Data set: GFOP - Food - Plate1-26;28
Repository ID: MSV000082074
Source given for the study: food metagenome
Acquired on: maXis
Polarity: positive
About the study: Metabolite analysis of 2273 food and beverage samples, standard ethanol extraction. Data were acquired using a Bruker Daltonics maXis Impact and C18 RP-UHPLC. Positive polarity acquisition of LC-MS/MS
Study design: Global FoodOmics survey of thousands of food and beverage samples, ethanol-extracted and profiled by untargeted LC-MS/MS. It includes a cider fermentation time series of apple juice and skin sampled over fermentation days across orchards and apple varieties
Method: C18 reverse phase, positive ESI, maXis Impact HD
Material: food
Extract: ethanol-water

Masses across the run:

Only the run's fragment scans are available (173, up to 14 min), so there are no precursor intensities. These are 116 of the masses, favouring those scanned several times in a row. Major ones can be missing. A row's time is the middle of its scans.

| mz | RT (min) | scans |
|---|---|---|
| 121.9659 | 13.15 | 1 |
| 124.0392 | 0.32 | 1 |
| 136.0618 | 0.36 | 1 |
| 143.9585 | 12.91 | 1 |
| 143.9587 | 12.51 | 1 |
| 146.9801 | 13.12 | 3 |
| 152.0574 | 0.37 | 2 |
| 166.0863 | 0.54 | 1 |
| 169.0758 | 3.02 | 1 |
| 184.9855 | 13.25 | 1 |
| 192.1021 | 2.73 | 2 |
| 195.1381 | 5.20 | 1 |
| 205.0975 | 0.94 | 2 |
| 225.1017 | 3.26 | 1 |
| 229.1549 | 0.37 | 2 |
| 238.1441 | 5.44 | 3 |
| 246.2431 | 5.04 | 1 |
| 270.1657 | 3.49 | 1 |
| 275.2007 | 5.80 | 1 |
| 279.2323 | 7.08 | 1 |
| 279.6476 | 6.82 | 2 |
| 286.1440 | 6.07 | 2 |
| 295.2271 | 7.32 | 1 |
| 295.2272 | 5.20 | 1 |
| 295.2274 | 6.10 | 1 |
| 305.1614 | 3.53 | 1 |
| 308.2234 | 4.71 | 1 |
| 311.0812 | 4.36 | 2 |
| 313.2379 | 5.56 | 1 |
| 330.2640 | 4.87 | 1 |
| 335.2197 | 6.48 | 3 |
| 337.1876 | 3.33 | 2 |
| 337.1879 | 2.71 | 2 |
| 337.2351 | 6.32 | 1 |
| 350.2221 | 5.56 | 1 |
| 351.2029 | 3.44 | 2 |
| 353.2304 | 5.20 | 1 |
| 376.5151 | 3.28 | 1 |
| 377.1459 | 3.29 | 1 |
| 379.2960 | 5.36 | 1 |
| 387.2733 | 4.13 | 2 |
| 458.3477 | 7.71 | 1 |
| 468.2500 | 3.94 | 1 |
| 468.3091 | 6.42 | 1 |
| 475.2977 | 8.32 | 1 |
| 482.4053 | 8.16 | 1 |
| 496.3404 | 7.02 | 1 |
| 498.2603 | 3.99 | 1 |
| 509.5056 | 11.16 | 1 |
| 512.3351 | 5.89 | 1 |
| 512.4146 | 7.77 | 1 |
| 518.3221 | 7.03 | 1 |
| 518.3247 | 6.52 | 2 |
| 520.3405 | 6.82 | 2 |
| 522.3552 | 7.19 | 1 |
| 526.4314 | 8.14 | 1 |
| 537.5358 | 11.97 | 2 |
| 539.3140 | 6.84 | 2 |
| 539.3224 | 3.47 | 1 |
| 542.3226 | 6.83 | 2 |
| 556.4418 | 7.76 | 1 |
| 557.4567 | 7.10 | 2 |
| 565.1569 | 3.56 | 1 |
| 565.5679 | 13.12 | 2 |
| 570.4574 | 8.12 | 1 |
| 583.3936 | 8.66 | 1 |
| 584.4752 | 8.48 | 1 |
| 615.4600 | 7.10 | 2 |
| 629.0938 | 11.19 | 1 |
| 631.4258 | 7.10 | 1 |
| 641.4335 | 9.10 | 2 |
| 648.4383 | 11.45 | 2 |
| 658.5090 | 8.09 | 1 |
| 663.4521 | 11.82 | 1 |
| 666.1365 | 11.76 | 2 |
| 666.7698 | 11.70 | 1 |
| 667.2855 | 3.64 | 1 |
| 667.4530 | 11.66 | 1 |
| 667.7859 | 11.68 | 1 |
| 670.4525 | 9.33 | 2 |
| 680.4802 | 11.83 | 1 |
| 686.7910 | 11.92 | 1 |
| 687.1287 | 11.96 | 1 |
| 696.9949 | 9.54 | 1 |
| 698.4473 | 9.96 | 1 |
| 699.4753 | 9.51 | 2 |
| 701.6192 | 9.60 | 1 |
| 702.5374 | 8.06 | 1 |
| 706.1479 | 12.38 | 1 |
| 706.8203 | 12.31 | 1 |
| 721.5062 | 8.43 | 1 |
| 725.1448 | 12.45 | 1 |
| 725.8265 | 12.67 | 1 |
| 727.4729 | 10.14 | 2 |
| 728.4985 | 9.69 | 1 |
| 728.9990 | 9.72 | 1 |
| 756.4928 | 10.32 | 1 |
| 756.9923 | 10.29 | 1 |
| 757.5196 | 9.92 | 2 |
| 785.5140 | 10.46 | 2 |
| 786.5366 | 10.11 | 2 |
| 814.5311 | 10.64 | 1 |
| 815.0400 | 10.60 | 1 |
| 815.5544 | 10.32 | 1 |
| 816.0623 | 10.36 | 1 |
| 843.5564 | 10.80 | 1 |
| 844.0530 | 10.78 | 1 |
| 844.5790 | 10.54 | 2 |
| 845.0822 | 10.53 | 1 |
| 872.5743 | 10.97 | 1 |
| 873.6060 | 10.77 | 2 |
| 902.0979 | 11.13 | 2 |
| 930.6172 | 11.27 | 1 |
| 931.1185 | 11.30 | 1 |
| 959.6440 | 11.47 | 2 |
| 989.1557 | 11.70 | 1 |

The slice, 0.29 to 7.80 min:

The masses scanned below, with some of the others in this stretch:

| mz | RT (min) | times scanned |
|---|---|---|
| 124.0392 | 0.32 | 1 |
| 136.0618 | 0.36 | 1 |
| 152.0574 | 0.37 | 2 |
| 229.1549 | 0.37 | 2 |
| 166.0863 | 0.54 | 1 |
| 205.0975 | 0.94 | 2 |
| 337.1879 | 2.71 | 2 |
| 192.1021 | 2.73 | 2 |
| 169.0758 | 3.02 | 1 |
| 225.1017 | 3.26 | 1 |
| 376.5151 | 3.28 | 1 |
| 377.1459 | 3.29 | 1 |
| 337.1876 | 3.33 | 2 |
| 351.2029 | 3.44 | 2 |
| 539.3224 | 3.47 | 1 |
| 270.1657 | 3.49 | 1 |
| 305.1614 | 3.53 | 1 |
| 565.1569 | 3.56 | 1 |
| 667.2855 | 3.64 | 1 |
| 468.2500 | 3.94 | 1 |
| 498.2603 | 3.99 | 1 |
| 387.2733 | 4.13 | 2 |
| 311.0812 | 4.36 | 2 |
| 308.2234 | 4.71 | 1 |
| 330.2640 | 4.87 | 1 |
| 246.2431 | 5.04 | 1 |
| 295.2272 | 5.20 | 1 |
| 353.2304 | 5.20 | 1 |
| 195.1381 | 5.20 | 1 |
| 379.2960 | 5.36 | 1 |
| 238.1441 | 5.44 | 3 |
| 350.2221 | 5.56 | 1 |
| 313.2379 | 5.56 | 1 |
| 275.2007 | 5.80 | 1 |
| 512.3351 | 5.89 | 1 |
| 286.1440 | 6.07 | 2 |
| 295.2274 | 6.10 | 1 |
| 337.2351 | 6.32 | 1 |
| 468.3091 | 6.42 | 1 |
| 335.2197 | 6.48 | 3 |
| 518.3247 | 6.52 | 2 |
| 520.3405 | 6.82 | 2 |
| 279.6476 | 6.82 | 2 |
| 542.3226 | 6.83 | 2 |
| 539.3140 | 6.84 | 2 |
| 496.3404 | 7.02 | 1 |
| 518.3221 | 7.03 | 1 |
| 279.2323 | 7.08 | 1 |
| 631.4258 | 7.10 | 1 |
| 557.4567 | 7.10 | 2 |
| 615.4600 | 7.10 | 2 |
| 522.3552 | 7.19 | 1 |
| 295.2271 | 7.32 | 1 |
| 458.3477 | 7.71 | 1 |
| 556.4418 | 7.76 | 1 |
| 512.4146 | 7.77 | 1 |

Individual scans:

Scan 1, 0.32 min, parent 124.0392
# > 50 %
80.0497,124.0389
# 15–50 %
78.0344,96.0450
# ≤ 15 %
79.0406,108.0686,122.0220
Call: Neutral losses: CO to 96.0450, CO2 to 80.0497, CH2O2 to 78.0344. Likely nicotinic acid, O=C(O)c1cccnc1 (C6H5NO2, [M+H]+). Class: Pyridines and derivatives.
Structure candidates for C6H5NO2 [M+H]+, most likely first: nicotinic acid, O=C(O)c1cccnc1: 89% | not listed: 11%

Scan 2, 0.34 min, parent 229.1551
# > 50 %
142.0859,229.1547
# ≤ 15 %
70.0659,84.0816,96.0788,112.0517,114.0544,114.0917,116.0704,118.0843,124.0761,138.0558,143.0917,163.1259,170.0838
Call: [M]+ of C11H21N2O3; best candidate, uncertain: Tmap, CC(C(=O)N1CCCC1C(=O)[O-])[N+](C)(C)C.
Structure candidates, most likely first: Tmap, CC(C(=O)N1CCCC1C(=O)[O-])[N+](C)(C)C as [M]+: 68% | C[N+](C)(C)CCC(=O)N1CCCC1C(=O)O as [M]+ (in silico): 3% | not listed: 29%

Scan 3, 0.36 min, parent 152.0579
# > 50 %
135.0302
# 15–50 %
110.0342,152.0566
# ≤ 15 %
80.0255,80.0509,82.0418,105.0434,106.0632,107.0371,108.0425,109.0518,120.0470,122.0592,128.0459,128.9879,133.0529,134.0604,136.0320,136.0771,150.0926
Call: Neutral losses: NH3 to 135.0302, HNCO to 109.0518. Low-mass fragments fit 135.0302 C5H3N4O+.

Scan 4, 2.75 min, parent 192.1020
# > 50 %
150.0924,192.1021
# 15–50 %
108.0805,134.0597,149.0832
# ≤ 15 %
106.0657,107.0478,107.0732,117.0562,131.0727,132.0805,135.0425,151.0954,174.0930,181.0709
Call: Neutral losses: C2H2O to 150.0924. Ion formula C11H14NO2+; adduct and structure open. Class: Pyridines and derivatives.

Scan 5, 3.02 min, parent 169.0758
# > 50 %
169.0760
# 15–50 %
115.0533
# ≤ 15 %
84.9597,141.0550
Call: [M+H]+ of C11H8N2; best candidate, uncertain: Norharman, c1ccc2c(c1)[nH]c1cnccc12. Class: Indoles and derivatives. A better scan would help confirm this.
Structure candidates for C11H8N2 [M+H]+, most likely first: Norharman, c1ccc2c(c1)[nH]c1cnccc12: 53% | 5-Carboline, c1ccc2c(c1)[nH]c1ccncc12: 4% | not listed: 43%

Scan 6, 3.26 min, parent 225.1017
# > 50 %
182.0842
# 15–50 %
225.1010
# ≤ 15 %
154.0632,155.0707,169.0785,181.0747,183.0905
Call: Low-mass fragments fit 155.0707 C8H11O3+. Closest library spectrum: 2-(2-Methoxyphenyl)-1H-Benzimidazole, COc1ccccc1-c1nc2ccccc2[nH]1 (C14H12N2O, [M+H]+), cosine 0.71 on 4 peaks; too weak to name it.

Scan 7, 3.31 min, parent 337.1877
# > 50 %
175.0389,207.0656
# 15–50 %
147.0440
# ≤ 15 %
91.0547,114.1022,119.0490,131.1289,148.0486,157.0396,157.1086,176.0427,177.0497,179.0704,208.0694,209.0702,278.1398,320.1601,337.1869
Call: [M+H]+ of C16H24N4O4; best candidate, uncertain: Sinapoylagmatine, COc1cc(C=CC(=O)NCCCCN=C(N)N)cc(OC)c1O. Class: Cinnamic acids and derivatives.
Structure candidates for C16H24N4O4 [M+H]+, most likely first: Sinapoylagmatine, COc1cc(C=CC(=O)NCCCCN=C(N)N)cc(OC)c1O: 55% | not listed: 45%

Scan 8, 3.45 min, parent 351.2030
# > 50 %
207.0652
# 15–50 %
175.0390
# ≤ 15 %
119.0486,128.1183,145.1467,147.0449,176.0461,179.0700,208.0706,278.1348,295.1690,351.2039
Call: Ion C17H27N4O4+, likely [M+H]+ of C17H26N4O4; structure open. Class: Cinnamic acids and derivatives.
Structure candidates for C17H26N4O4 [M+H]+, most likely first: CNC(=N)NCCCCNC(=O)C=Cc1cc(OC)c(O)c(OC)c1 (in silico): 11% | not listed: 89%

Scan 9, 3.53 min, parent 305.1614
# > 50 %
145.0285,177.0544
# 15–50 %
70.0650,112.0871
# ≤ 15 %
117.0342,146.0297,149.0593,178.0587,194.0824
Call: Ion C15H21N4O3+, likely [M+H]+ of C15H20N4O3; structure open. Class: Cinnamic acids and derivatives.
Structure candidates for C15H20N4O3 [M+H]+, most likely first: COc1cc(C=CC(=O)NC2CCCN2C(=N)N)ccc1O (in silico): 17% | COc1ccc(C=CC(=O)NC2CCCN2C(=N)N)cc1O: 6% | not listed: 77%

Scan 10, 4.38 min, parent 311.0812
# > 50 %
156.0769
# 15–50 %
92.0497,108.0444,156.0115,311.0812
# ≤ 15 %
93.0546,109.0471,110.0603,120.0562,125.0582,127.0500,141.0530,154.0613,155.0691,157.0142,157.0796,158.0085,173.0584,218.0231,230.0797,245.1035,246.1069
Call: Likely Sulfadimethoxine, COc1cc(NS(=O)(=O)c2ccc(N)cc2)nc(OC)n1 (C12H14N4O4S, [M+H]+). Class: Benzene and substituted derivatives.
Structure candidates for C12H14N4O4S [M+H]+, most likely first: Sulfadimethoxine, COc1cc(NS(=O)(=O)c2ccc(N)cc2)nc(OC)n1: 79% | sulphamoprine, COc1cc(OC)nc(NS(=O)(=O)c2ccc(N)cc2)n1: 9% | Sulfadoxine, COc1ncnc(NS(=O)(=O)c2ccc(N)cc2)c1OC: 5% | not listed: 7%

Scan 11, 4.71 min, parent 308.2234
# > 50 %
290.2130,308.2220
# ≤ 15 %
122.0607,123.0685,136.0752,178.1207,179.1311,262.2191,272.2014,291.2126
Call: Neutral losses: H2O to 290.2130. Tentative composition C18H30NO3+. A better scan would help confirm this.

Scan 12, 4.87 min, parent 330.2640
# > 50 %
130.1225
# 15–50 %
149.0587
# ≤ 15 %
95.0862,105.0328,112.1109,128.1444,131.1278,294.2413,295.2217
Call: Tentative composition C18H36NO4+. This spectrum alone may not be enough to confirm it.

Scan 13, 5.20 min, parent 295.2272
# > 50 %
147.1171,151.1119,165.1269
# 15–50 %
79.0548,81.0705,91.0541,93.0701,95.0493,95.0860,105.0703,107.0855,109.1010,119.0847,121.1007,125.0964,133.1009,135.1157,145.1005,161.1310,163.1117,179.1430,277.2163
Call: Neutral losses: H2O to 277.2163. Tentatively the lipid FA 18:3;O (C18H30O3, [M+H]+).

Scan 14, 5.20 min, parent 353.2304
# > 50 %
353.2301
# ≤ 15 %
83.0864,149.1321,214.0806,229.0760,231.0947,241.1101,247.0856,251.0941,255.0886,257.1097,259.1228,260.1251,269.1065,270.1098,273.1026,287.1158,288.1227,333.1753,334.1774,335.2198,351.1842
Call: Neutral losses: H2O to 335.2198. Tentative composition C18H34NaO5+. A better scan would help confirm this.

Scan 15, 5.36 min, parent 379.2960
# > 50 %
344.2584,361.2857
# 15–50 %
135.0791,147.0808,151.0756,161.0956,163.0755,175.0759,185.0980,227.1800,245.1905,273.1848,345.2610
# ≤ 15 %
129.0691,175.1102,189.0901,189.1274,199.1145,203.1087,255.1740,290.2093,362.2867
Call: Neutral losses: H2O to 361.2857, H2O + NH3 to 344.2584. Tentative composition C22H39N2O3+.

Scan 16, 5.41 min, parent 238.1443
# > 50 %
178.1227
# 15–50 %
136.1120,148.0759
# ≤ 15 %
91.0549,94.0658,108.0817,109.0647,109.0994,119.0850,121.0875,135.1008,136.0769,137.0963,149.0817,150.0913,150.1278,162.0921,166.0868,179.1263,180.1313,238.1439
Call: Neutral losses: C2H4O2 to 178.1227. Ion C13H20NO3+, likely [M+H]+ of C13H19NO3; structure open.

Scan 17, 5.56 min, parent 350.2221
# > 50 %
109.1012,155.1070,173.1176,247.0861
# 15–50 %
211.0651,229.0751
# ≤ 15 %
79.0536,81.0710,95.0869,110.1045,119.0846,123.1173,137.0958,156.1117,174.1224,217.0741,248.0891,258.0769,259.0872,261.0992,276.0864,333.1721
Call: Low-mass fragments fit 173.1176 C9H17O3+, 155.1070 C9H15O2+, 137.0958 C9H13O+, 123.1173 C9H15+, 109.1012 C8H13+.

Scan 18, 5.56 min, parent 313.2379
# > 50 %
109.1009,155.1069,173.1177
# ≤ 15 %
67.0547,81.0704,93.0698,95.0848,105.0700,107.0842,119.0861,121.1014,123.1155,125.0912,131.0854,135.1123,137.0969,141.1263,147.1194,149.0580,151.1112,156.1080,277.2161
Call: Tentatively the lipid FA 18:2;O2 (C18H32O4, [M+H]+).

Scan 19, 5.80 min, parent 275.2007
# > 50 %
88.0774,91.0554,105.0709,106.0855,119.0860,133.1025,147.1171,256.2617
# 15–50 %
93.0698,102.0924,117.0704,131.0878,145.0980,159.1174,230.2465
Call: Ion formula C18H27O2+; adduct and structure open.

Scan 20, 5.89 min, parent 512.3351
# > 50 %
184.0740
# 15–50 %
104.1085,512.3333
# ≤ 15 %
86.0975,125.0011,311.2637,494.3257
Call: Tentatively the lipid LPC 16:0;O (C24H50NO8P, [M+H]+).

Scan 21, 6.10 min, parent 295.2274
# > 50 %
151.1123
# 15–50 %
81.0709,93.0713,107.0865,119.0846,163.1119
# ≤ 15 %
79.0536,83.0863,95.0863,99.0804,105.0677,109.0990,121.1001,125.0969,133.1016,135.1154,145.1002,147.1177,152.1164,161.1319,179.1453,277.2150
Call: Ion C18H31O3+, likely [M+H]+ of C18H30O3; structure open.

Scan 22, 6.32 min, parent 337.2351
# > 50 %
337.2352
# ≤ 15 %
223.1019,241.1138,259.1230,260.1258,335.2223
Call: Tentative composition C18H34NaO4+. A better scan would help confirm this.

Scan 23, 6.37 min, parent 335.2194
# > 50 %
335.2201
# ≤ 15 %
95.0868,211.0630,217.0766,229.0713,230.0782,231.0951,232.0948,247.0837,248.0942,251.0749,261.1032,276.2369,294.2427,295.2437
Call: Ion formula C18H32NaO4+; adduct and structure open. A better scan would help confirm this.

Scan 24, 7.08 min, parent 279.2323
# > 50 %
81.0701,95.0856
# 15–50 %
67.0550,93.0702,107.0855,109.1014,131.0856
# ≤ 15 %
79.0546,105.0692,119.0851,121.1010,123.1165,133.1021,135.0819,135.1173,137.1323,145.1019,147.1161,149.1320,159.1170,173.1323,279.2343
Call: Likely the lipid FA 18:3 (C18H30O2, [M+H]+).

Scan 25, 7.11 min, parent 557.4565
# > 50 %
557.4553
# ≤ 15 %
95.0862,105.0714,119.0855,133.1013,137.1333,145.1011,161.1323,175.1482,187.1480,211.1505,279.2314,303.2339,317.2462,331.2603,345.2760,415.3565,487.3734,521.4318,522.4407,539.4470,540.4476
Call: Elutes with scan 24, and together they fit one molecule, C18H30O2, as [M+H]+ there and [2M+H]+ here. So this ion is probably C36H61O4+.

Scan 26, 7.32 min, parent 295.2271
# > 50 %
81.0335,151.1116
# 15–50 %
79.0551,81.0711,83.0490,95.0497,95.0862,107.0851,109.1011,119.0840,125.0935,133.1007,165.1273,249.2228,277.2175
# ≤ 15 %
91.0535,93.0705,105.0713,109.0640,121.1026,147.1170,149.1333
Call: Tentatively the lipid FA 18:3;O (C18H30O3, [M+H]+).

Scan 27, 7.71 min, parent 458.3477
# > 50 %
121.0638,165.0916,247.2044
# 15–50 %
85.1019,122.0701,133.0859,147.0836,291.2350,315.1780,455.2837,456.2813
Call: Ion formula C25H48NO6+; adduct and structure open. A better scan would help confirm this.

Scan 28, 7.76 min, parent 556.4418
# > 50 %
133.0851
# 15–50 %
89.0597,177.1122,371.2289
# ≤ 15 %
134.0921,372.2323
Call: [M+NH4]+ of C28H58O9; probably Octaethylene glycol monododecyl ether, CCCCCCCCCCCCOCCOCCOCCOCCOCCOCCOCCOCCO or a near isomer. Class: Organooxygen compounds.

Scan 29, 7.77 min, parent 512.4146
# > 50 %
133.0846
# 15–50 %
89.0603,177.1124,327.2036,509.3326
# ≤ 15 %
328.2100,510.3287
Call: Tentative composition C26H58NO8+. A better scan would help confirm this.

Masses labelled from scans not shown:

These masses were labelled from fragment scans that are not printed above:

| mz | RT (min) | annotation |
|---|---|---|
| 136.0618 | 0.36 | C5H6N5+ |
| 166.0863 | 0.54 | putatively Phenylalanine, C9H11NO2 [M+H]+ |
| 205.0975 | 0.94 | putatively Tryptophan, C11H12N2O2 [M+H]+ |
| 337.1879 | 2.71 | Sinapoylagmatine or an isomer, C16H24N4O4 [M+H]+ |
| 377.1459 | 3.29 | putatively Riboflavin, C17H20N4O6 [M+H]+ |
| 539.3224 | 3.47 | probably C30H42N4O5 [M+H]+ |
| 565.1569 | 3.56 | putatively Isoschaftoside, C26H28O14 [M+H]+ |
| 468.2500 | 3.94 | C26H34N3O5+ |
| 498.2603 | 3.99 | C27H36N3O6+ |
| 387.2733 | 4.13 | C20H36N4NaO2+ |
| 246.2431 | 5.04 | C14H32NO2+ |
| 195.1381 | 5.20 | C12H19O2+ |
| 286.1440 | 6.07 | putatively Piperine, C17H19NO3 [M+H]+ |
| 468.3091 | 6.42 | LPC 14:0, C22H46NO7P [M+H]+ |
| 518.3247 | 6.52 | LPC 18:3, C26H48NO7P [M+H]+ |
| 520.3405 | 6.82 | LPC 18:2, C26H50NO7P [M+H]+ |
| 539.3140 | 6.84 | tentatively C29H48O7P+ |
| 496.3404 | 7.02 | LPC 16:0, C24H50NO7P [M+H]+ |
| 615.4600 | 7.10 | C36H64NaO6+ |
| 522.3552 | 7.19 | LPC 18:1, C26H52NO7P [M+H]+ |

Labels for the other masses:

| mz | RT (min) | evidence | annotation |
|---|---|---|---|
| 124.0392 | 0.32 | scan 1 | likely nicotinic acid, C6H5NO2 [M+H]+ |
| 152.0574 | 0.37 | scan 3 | no label |
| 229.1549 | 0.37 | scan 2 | tentatively Tmap, C11H21N2O3 [M]+ |
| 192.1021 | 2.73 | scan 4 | C11H14NO2+ |
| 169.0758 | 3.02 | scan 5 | tentatively Norharman, C11H8N2 [M+H]+ |
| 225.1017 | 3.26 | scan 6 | no label |
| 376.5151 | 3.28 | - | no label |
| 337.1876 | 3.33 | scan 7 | tentatively Sinapoylagmatine, C16H24N4O4 [M+H]+ |
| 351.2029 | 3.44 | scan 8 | probably C17H26N4O4 [M+H]+ |
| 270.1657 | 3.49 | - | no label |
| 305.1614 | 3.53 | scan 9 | probably C15H20N4O3 [M+H]+ |
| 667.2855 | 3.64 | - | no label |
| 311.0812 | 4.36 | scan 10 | likely Sulfadimethoxine, C12H14N4O4S [M+H]+, often an added standard |
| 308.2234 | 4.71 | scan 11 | tentatively C18H30NO3+ |
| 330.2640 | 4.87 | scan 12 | tentatively C18H36NO4+ |
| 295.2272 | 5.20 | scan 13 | tentatively FA 18:3;O, C18H30O3 [M+H]+ |
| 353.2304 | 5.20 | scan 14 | tentatively C18H34NaO5+ |
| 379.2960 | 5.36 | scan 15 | tentatively C22H39N2O3+ |
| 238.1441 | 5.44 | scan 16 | probably C13H19NO3 [M+H]+ |
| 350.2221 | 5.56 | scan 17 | no label |
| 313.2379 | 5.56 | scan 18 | tentatively FA 18:2;O2, C18H32O4 [M+H]+ |
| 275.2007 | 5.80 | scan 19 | probably C18H27O2+ |
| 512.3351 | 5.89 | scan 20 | tentatively LPC 16:0;O, C24H50NO8P [M+H]+ |
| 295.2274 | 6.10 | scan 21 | probably C18H30O3 [M+H]+ |
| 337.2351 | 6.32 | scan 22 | tentatively C18H34NaO4+ |
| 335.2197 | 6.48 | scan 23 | probably C18H32NaO4+ |
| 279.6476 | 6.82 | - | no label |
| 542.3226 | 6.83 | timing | probably [M+Na]+ of the molecule that gives 520.3405 (LPC 18:2) |
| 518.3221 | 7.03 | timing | probably [M+Na]+ of the molecule that gives 496.3404 (LPC 16:0) |
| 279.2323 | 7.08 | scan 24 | likely FA 18:3, C18H30O2 [M+H]+ |
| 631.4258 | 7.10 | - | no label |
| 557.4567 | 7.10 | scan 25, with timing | probably [2M+H]+ of the molecule that gives 279.2323 (likely FA 18:3) |
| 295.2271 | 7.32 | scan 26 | tentatively FA 18:3;O, C18H30O3 [M+H]+ |
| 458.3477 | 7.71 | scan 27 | probably C25H48NO6+ |
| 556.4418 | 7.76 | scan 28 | likely Octaethylene glycol monododecyl ether or an isomer, C28H58O9 [M+NH4]+, usually a lab contaminant |
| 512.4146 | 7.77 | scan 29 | tentatively C26H58NO8+ |

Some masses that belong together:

- At 6.82 min, 2 masses probably come from one molecule, LPC 18:2 (C26H50NO7P): 520.3405 [M+H]+ and 542.3226 [M+Na]+.
- At 7.02 min, 2 masses probably come from one molecule, LPC 16:0 (C24H50NO7P): 496.3404 [M+H]+ and 518.3221 [M+Na]+.
- At 7.08 min, 2 masses probably come from one molecule, likely FA 18:3 (C18H30O2): 279.2323 [M+H]+ and 557.4567 [2M+H]+.